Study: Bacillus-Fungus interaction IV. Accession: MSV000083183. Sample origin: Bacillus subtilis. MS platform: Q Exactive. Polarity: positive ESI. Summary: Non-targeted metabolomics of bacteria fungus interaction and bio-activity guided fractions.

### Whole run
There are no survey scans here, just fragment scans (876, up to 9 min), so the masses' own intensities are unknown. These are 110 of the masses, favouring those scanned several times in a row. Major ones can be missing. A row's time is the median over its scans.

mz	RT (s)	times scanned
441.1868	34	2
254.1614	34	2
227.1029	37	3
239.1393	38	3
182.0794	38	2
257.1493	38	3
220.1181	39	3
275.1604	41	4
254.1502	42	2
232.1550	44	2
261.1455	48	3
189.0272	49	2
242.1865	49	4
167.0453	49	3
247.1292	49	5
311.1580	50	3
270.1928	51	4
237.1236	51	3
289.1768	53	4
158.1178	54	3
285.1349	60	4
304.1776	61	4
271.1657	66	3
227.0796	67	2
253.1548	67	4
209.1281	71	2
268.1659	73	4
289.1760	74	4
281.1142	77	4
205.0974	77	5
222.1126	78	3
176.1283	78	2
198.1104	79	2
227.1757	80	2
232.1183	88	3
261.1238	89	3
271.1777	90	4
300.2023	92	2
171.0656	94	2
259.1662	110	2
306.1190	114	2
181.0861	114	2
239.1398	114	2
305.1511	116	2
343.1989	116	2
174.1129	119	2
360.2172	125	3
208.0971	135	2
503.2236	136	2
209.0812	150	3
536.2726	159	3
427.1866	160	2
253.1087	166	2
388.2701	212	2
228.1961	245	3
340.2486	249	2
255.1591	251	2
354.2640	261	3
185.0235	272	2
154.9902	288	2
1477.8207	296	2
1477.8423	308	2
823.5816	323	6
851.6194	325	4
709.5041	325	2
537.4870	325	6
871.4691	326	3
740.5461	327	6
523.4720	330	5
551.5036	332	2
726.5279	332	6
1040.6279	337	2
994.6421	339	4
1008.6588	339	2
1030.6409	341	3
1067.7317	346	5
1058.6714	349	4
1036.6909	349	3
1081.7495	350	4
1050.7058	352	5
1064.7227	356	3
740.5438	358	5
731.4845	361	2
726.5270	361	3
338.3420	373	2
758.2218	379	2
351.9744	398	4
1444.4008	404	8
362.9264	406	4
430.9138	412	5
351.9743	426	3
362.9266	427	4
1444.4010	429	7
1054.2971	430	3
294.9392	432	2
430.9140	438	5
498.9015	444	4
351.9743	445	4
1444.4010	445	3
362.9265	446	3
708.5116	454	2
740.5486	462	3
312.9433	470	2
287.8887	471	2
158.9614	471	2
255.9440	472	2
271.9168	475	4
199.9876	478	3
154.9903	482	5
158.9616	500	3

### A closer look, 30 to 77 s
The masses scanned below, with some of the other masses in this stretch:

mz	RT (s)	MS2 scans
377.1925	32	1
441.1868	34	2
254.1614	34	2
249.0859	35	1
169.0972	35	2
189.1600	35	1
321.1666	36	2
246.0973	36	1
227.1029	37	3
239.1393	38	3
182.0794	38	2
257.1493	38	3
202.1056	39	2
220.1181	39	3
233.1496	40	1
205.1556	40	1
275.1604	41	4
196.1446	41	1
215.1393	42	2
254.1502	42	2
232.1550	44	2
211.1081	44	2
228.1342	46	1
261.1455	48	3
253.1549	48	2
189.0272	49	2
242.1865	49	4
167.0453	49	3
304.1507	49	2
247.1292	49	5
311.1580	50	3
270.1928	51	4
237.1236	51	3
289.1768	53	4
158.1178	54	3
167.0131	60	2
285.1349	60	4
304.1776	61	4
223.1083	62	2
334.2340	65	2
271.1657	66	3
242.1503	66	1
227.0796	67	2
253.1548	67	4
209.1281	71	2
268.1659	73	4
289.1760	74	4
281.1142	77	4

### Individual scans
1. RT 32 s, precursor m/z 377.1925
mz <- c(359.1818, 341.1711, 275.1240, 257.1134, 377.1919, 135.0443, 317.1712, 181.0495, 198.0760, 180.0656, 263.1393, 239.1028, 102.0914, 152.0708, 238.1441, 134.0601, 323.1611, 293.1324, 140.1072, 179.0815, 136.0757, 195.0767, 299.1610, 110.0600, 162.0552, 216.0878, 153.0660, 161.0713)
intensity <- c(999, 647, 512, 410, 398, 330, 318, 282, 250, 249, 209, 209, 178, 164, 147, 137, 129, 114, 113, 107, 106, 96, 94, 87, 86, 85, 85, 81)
C16H29N2O8+; most likely C16H28N2O8 as [M+H]+. No structure assigned. Confidence 0.93. Class: Organooxygen compounds.
Fragment ions:
m/z 377.1919 C16H29N2O8+ precursor
m/z 359.1818 C16H27N2O7+ loss of H2O
m/z 341.1711 C16H25N2O6+ loss of 2 H2O
m/z 323.1611 C16H23N2O5+ loss of 3 H2O
m/z 317.1712 C14H25N2O6+ loss of C2H4O2
m/z 299.1610 C14H23N2O5+ loss of C2H6O3
m/z 275.1240 C11H19N2O6+
m/z 263.1393 C14H19N2O3+
m/z 257.1134 C11H17N2O5+
m/z 238.1441 C13H20NO3+
m/z 216.0878 C9H14NO5+
m/z 198.0760 C9H12NO4+
m/z 195.0767 C9H11N2O3+
m/z 181.0495 C9H9O4+
m/z 180.0656 C9H10NO3+
m/z 179.0815 C9H11N2O2+
m/z 162.0552 C9H8NO2+
m/z 161.0713 C9H9N2O+
m/z 153.0660 C7H9N2O2+
m/z 152.0708 C8H10NO2+
m/z 140.1072 C8H14NO+
m/z 136.0757 C8H10NO+
m/z 135.0443 C8H7O2+
m/z 134.0601 C8H8NO+
m/z 110.0600 C6H8NO+
m/z 102.0914 C5H12NO+

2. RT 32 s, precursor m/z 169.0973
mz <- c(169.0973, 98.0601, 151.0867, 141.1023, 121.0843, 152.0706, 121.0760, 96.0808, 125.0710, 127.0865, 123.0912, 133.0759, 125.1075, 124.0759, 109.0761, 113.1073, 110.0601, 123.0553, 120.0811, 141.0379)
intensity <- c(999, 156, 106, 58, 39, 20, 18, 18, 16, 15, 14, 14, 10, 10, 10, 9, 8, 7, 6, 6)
Composition C8H13N2O2+; not identified further. Confidence 1.00.
Fragment ions:
m/z 169.0973 C8H13N2O2+ precursor
m/z 152.0706 C8H10NO2+ loss of NH3
m/z 151.0867 C8H11N2O+ loss of H2O
m/z 141.1023 C7H13N2O+ loss of CO
m/z 133.0759 C8H9N2+ loss of 2 H2O
m/z 127.0865 C6H11N2O+ loss of C2H2O
m/z 125.1075 C7H13N2+ loss of CO2
m/z 125.0710 C6H9N2O+ loss of C2H4O
m/z 124.0759 C7H10NO+ loss of CH3NO
m/z 123.0912 C7H11N2+ loss of CH2O2
m/z 123.0553 C6H7N2O+ loss of C2H6O
m/z 121.0760 C7H9N2+ loss of CH4O2
m/z 113.1073 C6H13N2+ loss of C2O2
m/z 110.0601 C6H8NO+ loss of C2H5NO
m/z 109.0761 C6H9N2+ loss of C2H4O2
m/z 98.0601 C5H8NO+ loss of C3H5NO
m/z 96.0808 C6H10N+ loss of C2H3NO2

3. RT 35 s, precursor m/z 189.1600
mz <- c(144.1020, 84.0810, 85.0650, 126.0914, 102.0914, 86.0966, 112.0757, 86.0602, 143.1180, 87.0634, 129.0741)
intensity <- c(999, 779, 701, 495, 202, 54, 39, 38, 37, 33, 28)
Composition C9H21N2O2+; not identified further. Confidence 0.98.
Fragment ions:
m/z 144.1020 C7H14NO2+ loss of C2H7N
m/z 126.0914 C7H12NO+
m/z 102.0914 C5H12NO+ loss of C4H9NO
m/z 86.0966 C5H12N+
m/z 85.0650 C5H9O+
m/z 84.0810 C5H10N+
Candidates for C9H17NO2 [M+NH4]+, with the chance of each:
N-(4-oxopentyl)butanamide, CCCC(=O)NCCCC(C)=O, p=45%
something else, p=55%

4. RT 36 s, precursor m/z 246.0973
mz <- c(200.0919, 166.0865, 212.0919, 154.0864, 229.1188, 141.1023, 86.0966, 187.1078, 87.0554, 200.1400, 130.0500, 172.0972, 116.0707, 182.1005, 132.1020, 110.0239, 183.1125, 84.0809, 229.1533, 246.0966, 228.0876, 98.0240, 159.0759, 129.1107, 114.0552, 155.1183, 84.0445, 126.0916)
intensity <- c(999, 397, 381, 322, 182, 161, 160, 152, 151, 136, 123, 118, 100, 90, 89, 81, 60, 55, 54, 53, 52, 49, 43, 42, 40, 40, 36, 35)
C10H16NO6+; most likely C10H15NO6 as [M+H]+. No structure assigned. Confidence 0.76. Class: Carboxylic acids and derivatives.
Fragment ions:
m/z 246.0966 C10H16NO6+ precursor
m/z 228.0876 C10H14NO5+ loss of H2O
m/z 200.0919 C9H14NO4+ loss of CH2O2
m/z 172.0972 C8H14NO3+ loss of C2H2O3
m/z 166.0865 C9H12NO2+ loss of CH4O4
m/z 154.0864 C8H12NO2+ loss of C2H4O4
m/z 132.1020 C6H14NO2+
m/z 130.0500 C5H8NO3+
m/z 116.0707 C5H10NO2+
m/z 114.0552 C5H8NO2+
m/z 110.0239 C5H4NO2+
m/z 98.0240 C4H4NO2+
m/z 86.0966 C5H12N+
m/z 84.0809 C5H10N+

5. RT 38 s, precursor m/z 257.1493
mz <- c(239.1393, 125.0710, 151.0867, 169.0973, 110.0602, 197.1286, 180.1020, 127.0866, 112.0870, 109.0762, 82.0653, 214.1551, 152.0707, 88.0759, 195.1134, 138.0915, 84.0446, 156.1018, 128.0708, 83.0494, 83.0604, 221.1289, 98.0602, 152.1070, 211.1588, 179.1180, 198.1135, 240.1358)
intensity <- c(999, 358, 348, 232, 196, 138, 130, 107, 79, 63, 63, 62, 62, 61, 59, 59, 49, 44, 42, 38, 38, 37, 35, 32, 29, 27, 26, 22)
Composition C12H21N2O4+; not identified further. This ion alone may not settle the call. Confidence 0.92.
Fragment ions:
m/z 239.1393 C12H19N2O3+ loss of H2O
m/z 197.1286 C10H17N2O2+ loss of C2H4O2
m/z 195.1134 C10H15N2O2+ loss of C2H6O2
m/z 180.1020 C10H14NO2+ loss of C2H7NO2
m/z 169.0973 C8H13N2O2+ loss of C4H8O2
m/z 156.1018 C8H14NO2+
m/z 152.0707 C8H10NO2+
m/z 151.0867 C8H11N2O+
m/z 138.0915 C8H12NO+
m/z 128.0708 C6H10NO2+
m/z 127.0866 C6H11N2O+
m/z 125.0710 C6H9N2O+
m/z 110.0602 C6H8NO+
m/z 109.0762 C6H9N2+
m/z 88.0759 C4H10NO+
m/z 84.0446 C4H6NO+
m/z 82.0653 C5H8N+

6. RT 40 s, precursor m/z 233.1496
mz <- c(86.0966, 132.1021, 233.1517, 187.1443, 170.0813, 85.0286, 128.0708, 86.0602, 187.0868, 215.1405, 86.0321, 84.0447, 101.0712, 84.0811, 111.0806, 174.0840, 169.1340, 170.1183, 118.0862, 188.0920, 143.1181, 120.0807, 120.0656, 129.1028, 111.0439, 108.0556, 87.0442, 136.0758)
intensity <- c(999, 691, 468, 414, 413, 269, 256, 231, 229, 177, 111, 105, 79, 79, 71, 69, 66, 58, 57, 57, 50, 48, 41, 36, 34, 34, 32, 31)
Composition C10H21N2O4+; not identified further. Confidence 1.00. Class: Carboxylic acids and derivatives.
Fragment ions:
m/z 233.1517 C10H21N2O4+ precursor
m/z 187.1443 C9H19N2O2+ loss of CH2O2
m/z 170.1183 C9H16NO2+ loss of CH5NO2
m/z 170.0813 C8H12NO3+
m/z 169.1340 C9H17N2O+ loss of CH2O2 + H2O
m/z 143.1181 C7H15N2O+ loss of C3H6O3
m/z 132.1021 C6H14NO2+
m/z 128.0708 C6H10NO2+
m/z 120.0807 C8H10N+
m/z 120.0656 C4H10NO3+
m/z 118.0862 C5H12NO2+
m/z 111.0806 C7H11O+
m/z 101.0712 C4H9N2O+
m/z 86.0966 C5H12N+
m/z 86.0602 C4H8NO+
m/z 85.0286 C4H5O2+
m/z 84.0811 C5H10N+
m/z 84.0447 C4H6NO+

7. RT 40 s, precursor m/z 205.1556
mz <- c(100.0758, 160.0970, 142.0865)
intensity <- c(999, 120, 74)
Composition C9H21N2O3+; not identified further. Confidence 0.98.
Fragment ions:
m/z 160.0970 C7H14NO3+ loss of C2H7N
m/z 142.0865 C7H12NO2+
m/z 100.0758 C5H10NO+

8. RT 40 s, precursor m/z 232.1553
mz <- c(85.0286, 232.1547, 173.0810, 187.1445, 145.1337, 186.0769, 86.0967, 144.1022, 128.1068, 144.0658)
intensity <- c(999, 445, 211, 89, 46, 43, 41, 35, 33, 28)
[M+H]+ of CAR 4:0, C11H21NO4 (rule-based lipid annotation).
Fragment ions:
m/z 232.1547 C11H22NO4+ precursor
m/z 173.0810 C8H13O4+ loss of C3H9N
m/z 86.0967 C5H12N+
m/z 85.0286 C4H5O2+

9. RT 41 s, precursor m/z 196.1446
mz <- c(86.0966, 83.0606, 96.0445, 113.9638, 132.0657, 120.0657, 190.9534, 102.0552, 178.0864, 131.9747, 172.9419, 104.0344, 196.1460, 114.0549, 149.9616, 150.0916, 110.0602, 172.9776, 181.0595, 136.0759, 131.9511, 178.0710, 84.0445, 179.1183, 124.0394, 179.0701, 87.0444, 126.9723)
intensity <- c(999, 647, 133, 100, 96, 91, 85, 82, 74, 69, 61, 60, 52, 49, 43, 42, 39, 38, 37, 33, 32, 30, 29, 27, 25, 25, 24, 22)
C10H18N3O+; most likely C10H17N3O as [M+H]+. No structure assigned. Confidence 0.95.
Fragment ions:
m/z 196.1460 C10H18N3O+ precursor
m/z 150.0916 C9H12NO+ loss of CH6N2
m/z 96.0445 C5H6NO+
m/z 86.0966 C5H12N+
m/z 83.0606 C4H7N2+
Candidates for C10H17N3O [M+H]+, with the chance of each:
2-amino-4-methyl-N-pyrrol-1-ylpentanamide, CC(C)CC(N)C(=O)Nn1cccc1, p=13%
2-amino-3-methyl-N-pyrrol-1-ylpentanamide, CCC(C)C(N)C(=O)Nn1cccc1, p=3%
something else, p=84%

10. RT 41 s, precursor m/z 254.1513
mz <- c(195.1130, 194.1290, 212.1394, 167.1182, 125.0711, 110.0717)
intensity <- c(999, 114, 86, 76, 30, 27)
C12H20N3O3+; most likely C12H19N3O3 as [M+H]+. No structure assigned. Confidence 0.97. Class: Carboxylic acids and derivatives.
Fragment ions:
m/z 212.1394 C10H18N3O2+ loss of C2H2O
m/z 195.1130 C10H15N2O2+ loss of C2H5NO
m/z 194.1290 C10H16N3O+ loss of C2H4O2
m/z 167.1182 C9H15N2O+ loss of C3H5NO2
Candidates for C12H19N3O3 [M+H]+, with the chance of each:
CC(=O)NCCCC1NC(=O)C2CCCN2C1=O (in silico), p=22%
something else, p=78%

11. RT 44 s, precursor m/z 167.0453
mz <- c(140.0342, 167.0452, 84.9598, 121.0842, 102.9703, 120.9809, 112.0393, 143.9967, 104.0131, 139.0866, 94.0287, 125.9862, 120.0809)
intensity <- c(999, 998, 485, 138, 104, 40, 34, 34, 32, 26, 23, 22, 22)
C7H7N2O3+; most likely C7H6N2O3 as [M+H]+. No structure assigned. Confidence 1.00.
Fragment ions:
m/z 167.0452 C7H7N2O3+ precursor
m/z 140.0342 C6H6NO3+ loss of HCN
Candidates for C7H6N2O3 [M+H]+, with the chance of each:
6-carbamoylpyridine-2-carboxylic acid, NC(=O)c1cccc(C(=O)O)n1, p=12%
2-carbamoylpyridine-4-carboxylic acid, NC(=O)c1cc(C(=O)O)ccn1, p=8%
something else, p=80%

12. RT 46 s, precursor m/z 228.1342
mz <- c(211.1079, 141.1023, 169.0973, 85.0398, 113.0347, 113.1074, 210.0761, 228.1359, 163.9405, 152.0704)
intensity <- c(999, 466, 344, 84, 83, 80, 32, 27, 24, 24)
C10H18N3O3+; most likely C10H17N3O3 as [M+H]+. No structure assigned. Confidence 0.89. Class: Carboxylic acids and derivatives.
Fragment ions:
m/z 228.1359 C10H18N3O3+ precursor
m/z 211.1079 C10H15N2O3+ loss of NH3
m/z 169.0973 C8H13N2O2+ loss of C2H5NO
m/z 141.1023 C7H13N2O+ loss of C3H5NO2
m/z 113.1074 C6H13N2+
m/z 113.0347 C4H5N2O2+
m/z 85.0398 C3H5N2O+
Candidates for C10H17N3O3 [M+H]+, with the chance of each:
Cordycedipeptide A, CCC(C)C1NC(=O)C(CC(N)=O)NC1=O, p=39%
CC(C)CC1NC(=O)C(CC(N)=O)NC1=O, p=20%
something else, p=41%

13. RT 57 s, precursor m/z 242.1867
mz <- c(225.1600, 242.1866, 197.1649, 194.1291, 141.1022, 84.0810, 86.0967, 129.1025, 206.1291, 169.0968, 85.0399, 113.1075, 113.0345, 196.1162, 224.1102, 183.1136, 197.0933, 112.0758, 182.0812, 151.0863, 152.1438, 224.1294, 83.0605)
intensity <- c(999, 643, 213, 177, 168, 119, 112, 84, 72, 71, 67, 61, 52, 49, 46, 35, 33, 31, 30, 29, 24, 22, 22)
C12H24N3O2+; most likely C12H23N3O2 as [M+H]+. No structure assigned. Confidence 0.83.
Fragment ions:
m/z 242.1866 C12H24N3O2+ precursor
m/z 225.1600 C12H21N2O2+ loss of NH3
m/z 197.1649 C11H21N2O+ loss of CH3NO
m/z 194.1291 C10H16N3O+
m/z 169.0968 C8H13N2O2+ loss of C4H11N
m/z 141.1022 C7H13N2O+
m/z 129.1025 C6H13N2O+
m/z 113.1075 C6H13N2+
m/z 113.0345 C4H5N2O2+
m/z 86.0967 C5H12N+
m/z 85.0399 C3H5N2O+
m/z 84.0810 C5H10N+
Candidates for C12H23N3O2 [M+H]+, with the chance of each:
3-(4-aminobutyl)-6-(2-methylpropyl)piperazine-2,5-dione, CC(C)CC1NC(=O)C(CCCCN)NC1=O, p=22%
3-(4-aminobutyl)-6-[(2S)-butan-2-yl]piperazine-2,5-dione, CCC(C)C1NC(=O)C(CCCCN)NC1=O (in silico), p=3%
something else, p=75%

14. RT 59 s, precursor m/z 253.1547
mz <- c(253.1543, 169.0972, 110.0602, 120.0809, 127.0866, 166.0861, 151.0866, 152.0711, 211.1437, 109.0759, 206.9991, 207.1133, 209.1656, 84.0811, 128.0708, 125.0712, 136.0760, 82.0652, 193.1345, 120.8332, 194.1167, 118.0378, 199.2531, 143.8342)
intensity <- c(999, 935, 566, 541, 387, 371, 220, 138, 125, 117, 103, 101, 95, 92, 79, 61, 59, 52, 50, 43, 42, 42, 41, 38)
Composition C13H21N2O3+; not identified further. Confidence 0.94.
Fragment ions:
m/z 253.1543 C13H21N2O3+ precursor
m/z 211.1437 C11H19N2O2+ loss of C2H2O
m/z 209.1656 C12H21N2O+ loss of CO2
m/z 207.1133 C11H15N2O2+ loss of C2H6O
m/z 193.1345 C11H17N2O+ loss of C2H4O2
m/z 169.0972 C8H13N2O2+ loss of C5H8O
m/z 166.0861 C9H12NO2+ loss of C4H9NO
m/z 152.0711 C8H10NO2+
m/z 151.0866 C8H11N2O+
m/z 136.0760 C8H10NO+
m/z 128.0708 C6H10NO2+
m/z 127.0866 C6H11N2O+
m/z 125.0712 C6H9N2O+
m/z 120.0809 C8H10N+
m/z 110.0602 C6H8NO+
m/z 109.0759 C6H9N2+
m/z 84.0811 C5H10N+
m/z 82.0652 C5H8N+

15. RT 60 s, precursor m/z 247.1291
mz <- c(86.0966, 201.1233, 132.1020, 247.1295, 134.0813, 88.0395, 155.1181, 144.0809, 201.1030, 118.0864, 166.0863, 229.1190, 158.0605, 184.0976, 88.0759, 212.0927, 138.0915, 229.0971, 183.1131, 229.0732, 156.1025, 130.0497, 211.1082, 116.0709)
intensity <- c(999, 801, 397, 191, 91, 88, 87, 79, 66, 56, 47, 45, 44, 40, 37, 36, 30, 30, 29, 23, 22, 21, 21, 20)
Composition C10H19N2O5+; not identified further. Confidence 1.00.
Fragment ions:
m/z 247.1295 C10H19N2O5+ precursor
m/z 229.1190 C10H17N2O4+ loss of H2O
m/z 201.1233 C9H17N2O3+ loss of CH2O2
m/z 184.0976 C9H14NO3+ loss of CH5NO2
m/z 166.0863 C9H12NO2+
m/z 158.0605 C10H8NO+
m/z 155.1181 C8H15N2O+ loss of C2H4O4
m/z 134.0813 C5H12NO3+
m/z 132.1020 C6H14NO2+
m/z 118.0864 C5H12NO2+
m/z 88.0395 C3H6NO2+
m/z 86.0966 C5H12N+

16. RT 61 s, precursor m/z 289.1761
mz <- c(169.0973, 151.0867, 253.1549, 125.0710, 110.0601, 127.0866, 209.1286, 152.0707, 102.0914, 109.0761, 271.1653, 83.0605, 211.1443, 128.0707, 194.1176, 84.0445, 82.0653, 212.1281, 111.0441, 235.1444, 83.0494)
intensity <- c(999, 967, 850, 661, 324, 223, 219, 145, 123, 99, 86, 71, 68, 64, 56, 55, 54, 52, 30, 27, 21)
C13H25N2O5+; most likely C13H24N2O5 as [M+H]+. No structure assigned. Confidence 0.99. Class: Organooxygen compounds.
Fragment ions:
m/z 271.1653 C13H23N2O4+ loss of H2O
m/z 253.1549 C13H21N2O3+ loss of 2 H2O
m/z 212.1281 C11H18NO3+ loss of C2H7NO2
m/z 211.1443 C11H19N2O2+ loss of C2H6O3
m/z 209.1286 C11H17N2O2+
m/z 194.1176 C11H16NO2+
m/z 169.0973 C8H13N2O2+
m/z 152.0707 C8H10NO2+
m/z 151.0867 C8H11N2O+
m/z 128.0707 C6H10NO2+
m/z 127.0866 C6H11N2O+
m/z 125.0710 C6H9N2O+
m/z 110.0601 C6H8NO+
m/z 109.0761 C6H9N2+
m/z 102.0914 C5H12NO+
m/z 84.0445 C4H6NO+
m/z 83.0605 C4H7N2+
m/z 82.0653 C5H8N+

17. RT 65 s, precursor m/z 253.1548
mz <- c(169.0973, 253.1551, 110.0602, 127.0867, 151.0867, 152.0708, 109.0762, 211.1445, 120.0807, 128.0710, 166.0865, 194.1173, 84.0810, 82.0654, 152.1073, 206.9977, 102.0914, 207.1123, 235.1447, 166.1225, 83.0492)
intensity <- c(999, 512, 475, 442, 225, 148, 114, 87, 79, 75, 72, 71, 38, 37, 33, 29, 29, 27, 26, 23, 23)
Composition C13H21N2O3+; not identified further. Confidence 0.94.
Fragment ions:
m/z 253.1551 C13H21N2O3+ precursor
m/z 211.1445 C11H19N2O2+ loss of C2H2O
m/z 194.1173 C11H16NO2+ loss of C2H5NO
m/z 169.0973 C8H13N2O2+ loss of C5H8O
m/z 166.0865 C9H12NO2+ loss of C4H9NO
m/z 152.0708 C8H10NO2+
m/z 151.0867 C8H11N2O+
m/z 128.0710 C6H10NO2+
m/z 127.0867 C6H11N2O+
m/z 120.0807 C8H10N+
m/z 110.0602 C6H8NO+
m/z 109.0762 C6H9N2+

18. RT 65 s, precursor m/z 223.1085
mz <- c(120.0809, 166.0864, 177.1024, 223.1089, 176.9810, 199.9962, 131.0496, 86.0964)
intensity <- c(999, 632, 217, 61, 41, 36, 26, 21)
[M+H]+ of Glycyl-L-phenylalanine (C11H14N2O3); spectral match. NCC(=O)NC(Cc1ccccc1)C(=O)O. (Organic acids and derivatives > Carboxylic acids and derivatives).
Fragment ions:
m/z 223.1089 C11H15N2O3+ precursor
m/z 177.1024 C10H13N2O+ loss of CH2O2
m/z 166.0864 C9H12NO2+ loss of C2H3NO
m/z 131.0496 C9H7O+ loss of C2H8N2O2
m/z 120.0809 C8H10N+ phenylalanine immonium

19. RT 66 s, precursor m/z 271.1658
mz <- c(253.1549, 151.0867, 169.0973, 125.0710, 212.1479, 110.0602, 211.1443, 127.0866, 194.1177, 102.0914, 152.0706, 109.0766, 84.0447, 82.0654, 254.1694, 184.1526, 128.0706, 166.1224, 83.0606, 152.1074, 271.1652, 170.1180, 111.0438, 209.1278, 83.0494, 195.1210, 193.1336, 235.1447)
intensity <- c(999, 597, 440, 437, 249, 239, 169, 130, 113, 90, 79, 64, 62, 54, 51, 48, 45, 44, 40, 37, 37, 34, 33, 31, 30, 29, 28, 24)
Composition C13H23N2O4+; not identified further. Confidence 1.00.
Fragment ions:
m/z 271.1652 C13H23N2O4+ precursor
m/z 253.1549 C13H21N2O3+ loss of H2O
m/z 211.1443 C11H19N2O2+ loss of C2H4O2
m/z 194.1177 C11H16NO2+ loss of C2H7NO2
m/z 169.0973 C8H13N2O2+
m/z 166.1224 C10H16NO+
m/z 152.0706 C8H10NO2+
m/z 151.0867 C8H11N2O+
m/z 128.0706 C6H10NO2+
m/z 127.0866 C6H11N2O+
m/z 125.0710 C6H9N2O+
m/z 110.0602 C6H8NO+
m/z 109.0766 C6H9N2+
m/z 102.0914 C5H12NO+
m/z 84.0447 C4H6NO+
m/z 83.0606 C4H7N2+
m/z 82.0654 C5H8N+

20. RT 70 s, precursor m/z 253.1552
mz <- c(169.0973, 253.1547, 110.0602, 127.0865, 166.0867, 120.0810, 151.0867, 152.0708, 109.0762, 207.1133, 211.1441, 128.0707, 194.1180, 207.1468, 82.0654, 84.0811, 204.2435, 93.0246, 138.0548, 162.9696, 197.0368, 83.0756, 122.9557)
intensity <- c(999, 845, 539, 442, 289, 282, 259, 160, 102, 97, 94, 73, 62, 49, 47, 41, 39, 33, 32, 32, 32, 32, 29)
Composition C13H21N2O3+; not identified further. Confidence 0.94.
Fragment ions:
m/z 253.1547 C13H21N2O3+ precursor
m/z 211.1441 C11H19N2O2+ loss of C2H2O
m/z 207.1133 C11H15N2O2+ loss of C2H6O
m/z 194.1180 C11H16NO2+ loss of C2H5NO
m/z 169.0973 C8H13N2O2+ loss of C5H8O
m/z 166.0867 C9H12NO2+ loss of C4H9NO
m/z 152.0708 C8H10NO2+
m/z 151.0867 C8H11N2O+
m/z 128.0707 C6H10NO2+
m/z 127.0865 C6H11N2O+
m/z 120.0810 C8H10N+
m/z 110.0602 C6H8NO+
m/z 109.0762 C6H9N2+
m/z 84.0811 C5H10N+
m/z 82.0654 C5H8N+

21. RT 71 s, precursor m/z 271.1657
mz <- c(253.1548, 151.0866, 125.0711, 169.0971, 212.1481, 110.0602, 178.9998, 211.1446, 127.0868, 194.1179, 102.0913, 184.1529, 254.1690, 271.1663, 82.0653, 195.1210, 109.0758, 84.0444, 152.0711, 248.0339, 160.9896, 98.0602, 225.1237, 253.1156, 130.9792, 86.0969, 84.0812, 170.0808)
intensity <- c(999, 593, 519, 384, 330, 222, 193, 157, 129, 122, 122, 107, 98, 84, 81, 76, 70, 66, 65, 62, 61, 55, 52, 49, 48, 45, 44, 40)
Composition C13H23N2O4+; not identified further. Confidence 1.00.
Fragment ions:
m/z 271.1663 C13H23N2O4+ precursor
m/z 253.1548 C13H21N2O3+ loss of H2O
m/z 225.1237 C11H17N2O3+ loss of C2H6O
m/z 211.1446 C11H19N2O2+ loss of C2H4O2
m/z 194.1179 C11H16NO2+ loss of C2H7NO2
m/z 169.0971 C8H13N2O2+
m/z 152.0711 C8H10NO2+
m/z 151.0866 C8H11N2O+
m/z 127.0868 C6H11N2O+
m/z 125.0711 C6H9N2O+
m/z 110.0602 C6H8NO+
m/z 109.0758 C6H9N2+
m/z 102.0913 C5H12NO+
m/z 98.0602 C5H8NO+
m/z 86.0969 C5H12N+
m/z 84.0812 C5H10N+
m/z 84.0444 C4H6NO+
m/z 82.0653 C5H8N+

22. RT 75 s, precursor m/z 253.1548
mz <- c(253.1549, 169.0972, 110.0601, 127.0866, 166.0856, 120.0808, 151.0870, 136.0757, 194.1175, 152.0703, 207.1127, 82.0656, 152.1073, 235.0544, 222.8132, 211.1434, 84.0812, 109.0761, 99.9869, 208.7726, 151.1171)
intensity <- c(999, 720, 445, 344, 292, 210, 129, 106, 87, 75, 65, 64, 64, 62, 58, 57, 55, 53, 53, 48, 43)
Composition C13H21N2O3+; not identified further. Confidence 0.94.
Fragment ions:
m/z 253.1549 C13H21N2O3+ precursor
m/z 211.1434 C11H19N2O2+ loss of C2H2O
m/z 207.1127 C11H15N2O2+ loss of C2H6O
m/z 194.1175 C11H16NO2+ loss of C2H5NO
m/z 169.0972 C8H13N2O2+ loss of C5H8O
m/z 166.0856 C9H12NO2+ loss of C4H9NO
m/z 152.1073 C9H14NO+
m/z 152.0703 C8H10NO2+
m/z 151.0870 C8H11N2O+
m/z 136.0757 C8H10NO+
m/z 127.0866 C6H11N2O+
m/z 120.0808 C8H10N+
m/z 110.0601 C6H8NO+
m/z 109.0761 C6H9N2+
m/z 84.0812 C5H10N+
m/z 82.0656 C5H8N+

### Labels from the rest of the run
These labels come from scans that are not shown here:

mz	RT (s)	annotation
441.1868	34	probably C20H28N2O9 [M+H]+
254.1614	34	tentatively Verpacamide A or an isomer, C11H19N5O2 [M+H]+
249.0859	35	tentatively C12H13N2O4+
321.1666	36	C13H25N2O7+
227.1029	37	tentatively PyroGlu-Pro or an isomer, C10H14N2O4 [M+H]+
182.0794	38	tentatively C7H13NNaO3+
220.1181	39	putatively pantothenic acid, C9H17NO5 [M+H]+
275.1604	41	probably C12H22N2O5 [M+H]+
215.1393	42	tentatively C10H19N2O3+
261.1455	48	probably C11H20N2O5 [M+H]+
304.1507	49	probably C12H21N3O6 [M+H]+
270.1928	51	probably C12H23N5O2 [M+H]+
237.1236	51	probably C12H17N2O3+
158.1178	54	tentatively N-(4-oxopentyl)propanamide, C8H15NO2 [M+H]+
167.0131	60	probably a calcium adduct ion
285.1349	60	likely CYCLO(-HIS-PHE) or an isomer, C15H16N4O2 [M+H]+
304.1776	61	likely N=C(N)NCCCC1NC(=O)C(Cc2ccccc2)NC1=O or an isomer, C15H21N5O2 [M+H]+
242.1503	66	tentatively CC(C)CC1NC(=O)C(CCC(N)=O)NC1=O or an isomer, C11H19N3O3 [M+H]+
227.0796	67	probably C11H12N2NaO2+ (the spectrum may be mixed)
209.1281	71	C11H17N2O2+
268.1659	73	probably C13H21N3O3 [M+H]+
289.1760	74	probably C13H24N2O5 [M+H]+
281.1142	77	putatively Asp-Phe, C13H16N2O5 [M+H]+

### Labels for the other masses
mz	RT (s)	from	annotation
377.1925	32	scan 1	probably C16H28N2O8 [M+H]+
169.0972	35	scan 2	C8H13N2O2+
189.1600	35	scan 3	C9H21N2O2+
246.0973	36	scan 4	probably C10H15NO6 [M+H]+
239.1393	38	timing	probably [M+H-2H2O]+ of the molecule that gives 275.1604 (C12H22N2O5)
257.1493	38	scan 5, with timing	probably [M+H-H2O]+ of the molecule that gives 275.1604 (C12H22N2O5)
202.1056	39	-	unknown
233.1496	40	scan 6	C10H21N2O4+
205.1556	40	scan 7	C9H21N2O3+
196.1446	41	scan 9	probably C10H17N3O [M+H]+
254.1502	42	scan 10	probably C12H19N3O3 [M+H]+
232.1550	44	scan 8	CAR 4:0, C11H21NO4 [M+H]+
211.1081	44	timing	probably [M+H-NH3]+ of the molecule that gives 228.1342 (C10H17N3O3)
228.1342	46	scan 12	probably C10H17N3O3 [M+H]+
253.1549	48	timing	probably [M+H-2H2O]+ of the molecule that gives 289.1768 (C13H24N2O5)
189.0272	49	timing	probably [M+Na]+ of the molecule that gives 167.0453 (C7H6N2O3)
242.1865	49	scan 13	probably C12H23N3O2 [M+H]+
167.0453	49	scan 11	probably C7H6N2O3 [M+H]+
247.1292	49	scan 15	C10H19N2O5+
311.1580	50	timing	probably [M+Na]+ of the molecule that gives 289.1768 (C13H24N2O5)
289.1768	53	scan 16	probably C13H24N2O5 [M+H]+
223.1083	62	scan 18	putatively Glycyl-L-phenylalanine, C11H14N2O3 [M+H]+
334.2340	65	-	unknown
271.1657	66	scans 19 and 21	C13H23N2O4+
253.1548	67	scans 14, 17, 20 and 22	C13H21N2O3+

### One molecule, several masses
- At 41 s, 3 masses probably come from one molecule, C12H22N2O5: 275.1604 [M+H]+, 257.1493 [M+H-H2O]+ and 239.1393 [M+H-2H2O]+.
- At 46 s, 2 masses probably come from one molecule, C10H17N3O3: 228.1342 [M+H]+ and 211.1081 [M+H-NH3]+.
- At 49 s, 2 masses probably come from one molecule, C7H6N2O3: 167.0453 [M+H]+ and 189.0272 [M+Na]+.
- At 53 s, 3 masses probably come from one molecule, C13H24N2O5: 289.1768 [M+H]+, 311.1580 [M+Na]+ and 253.1549 [M+H-2H2O]+.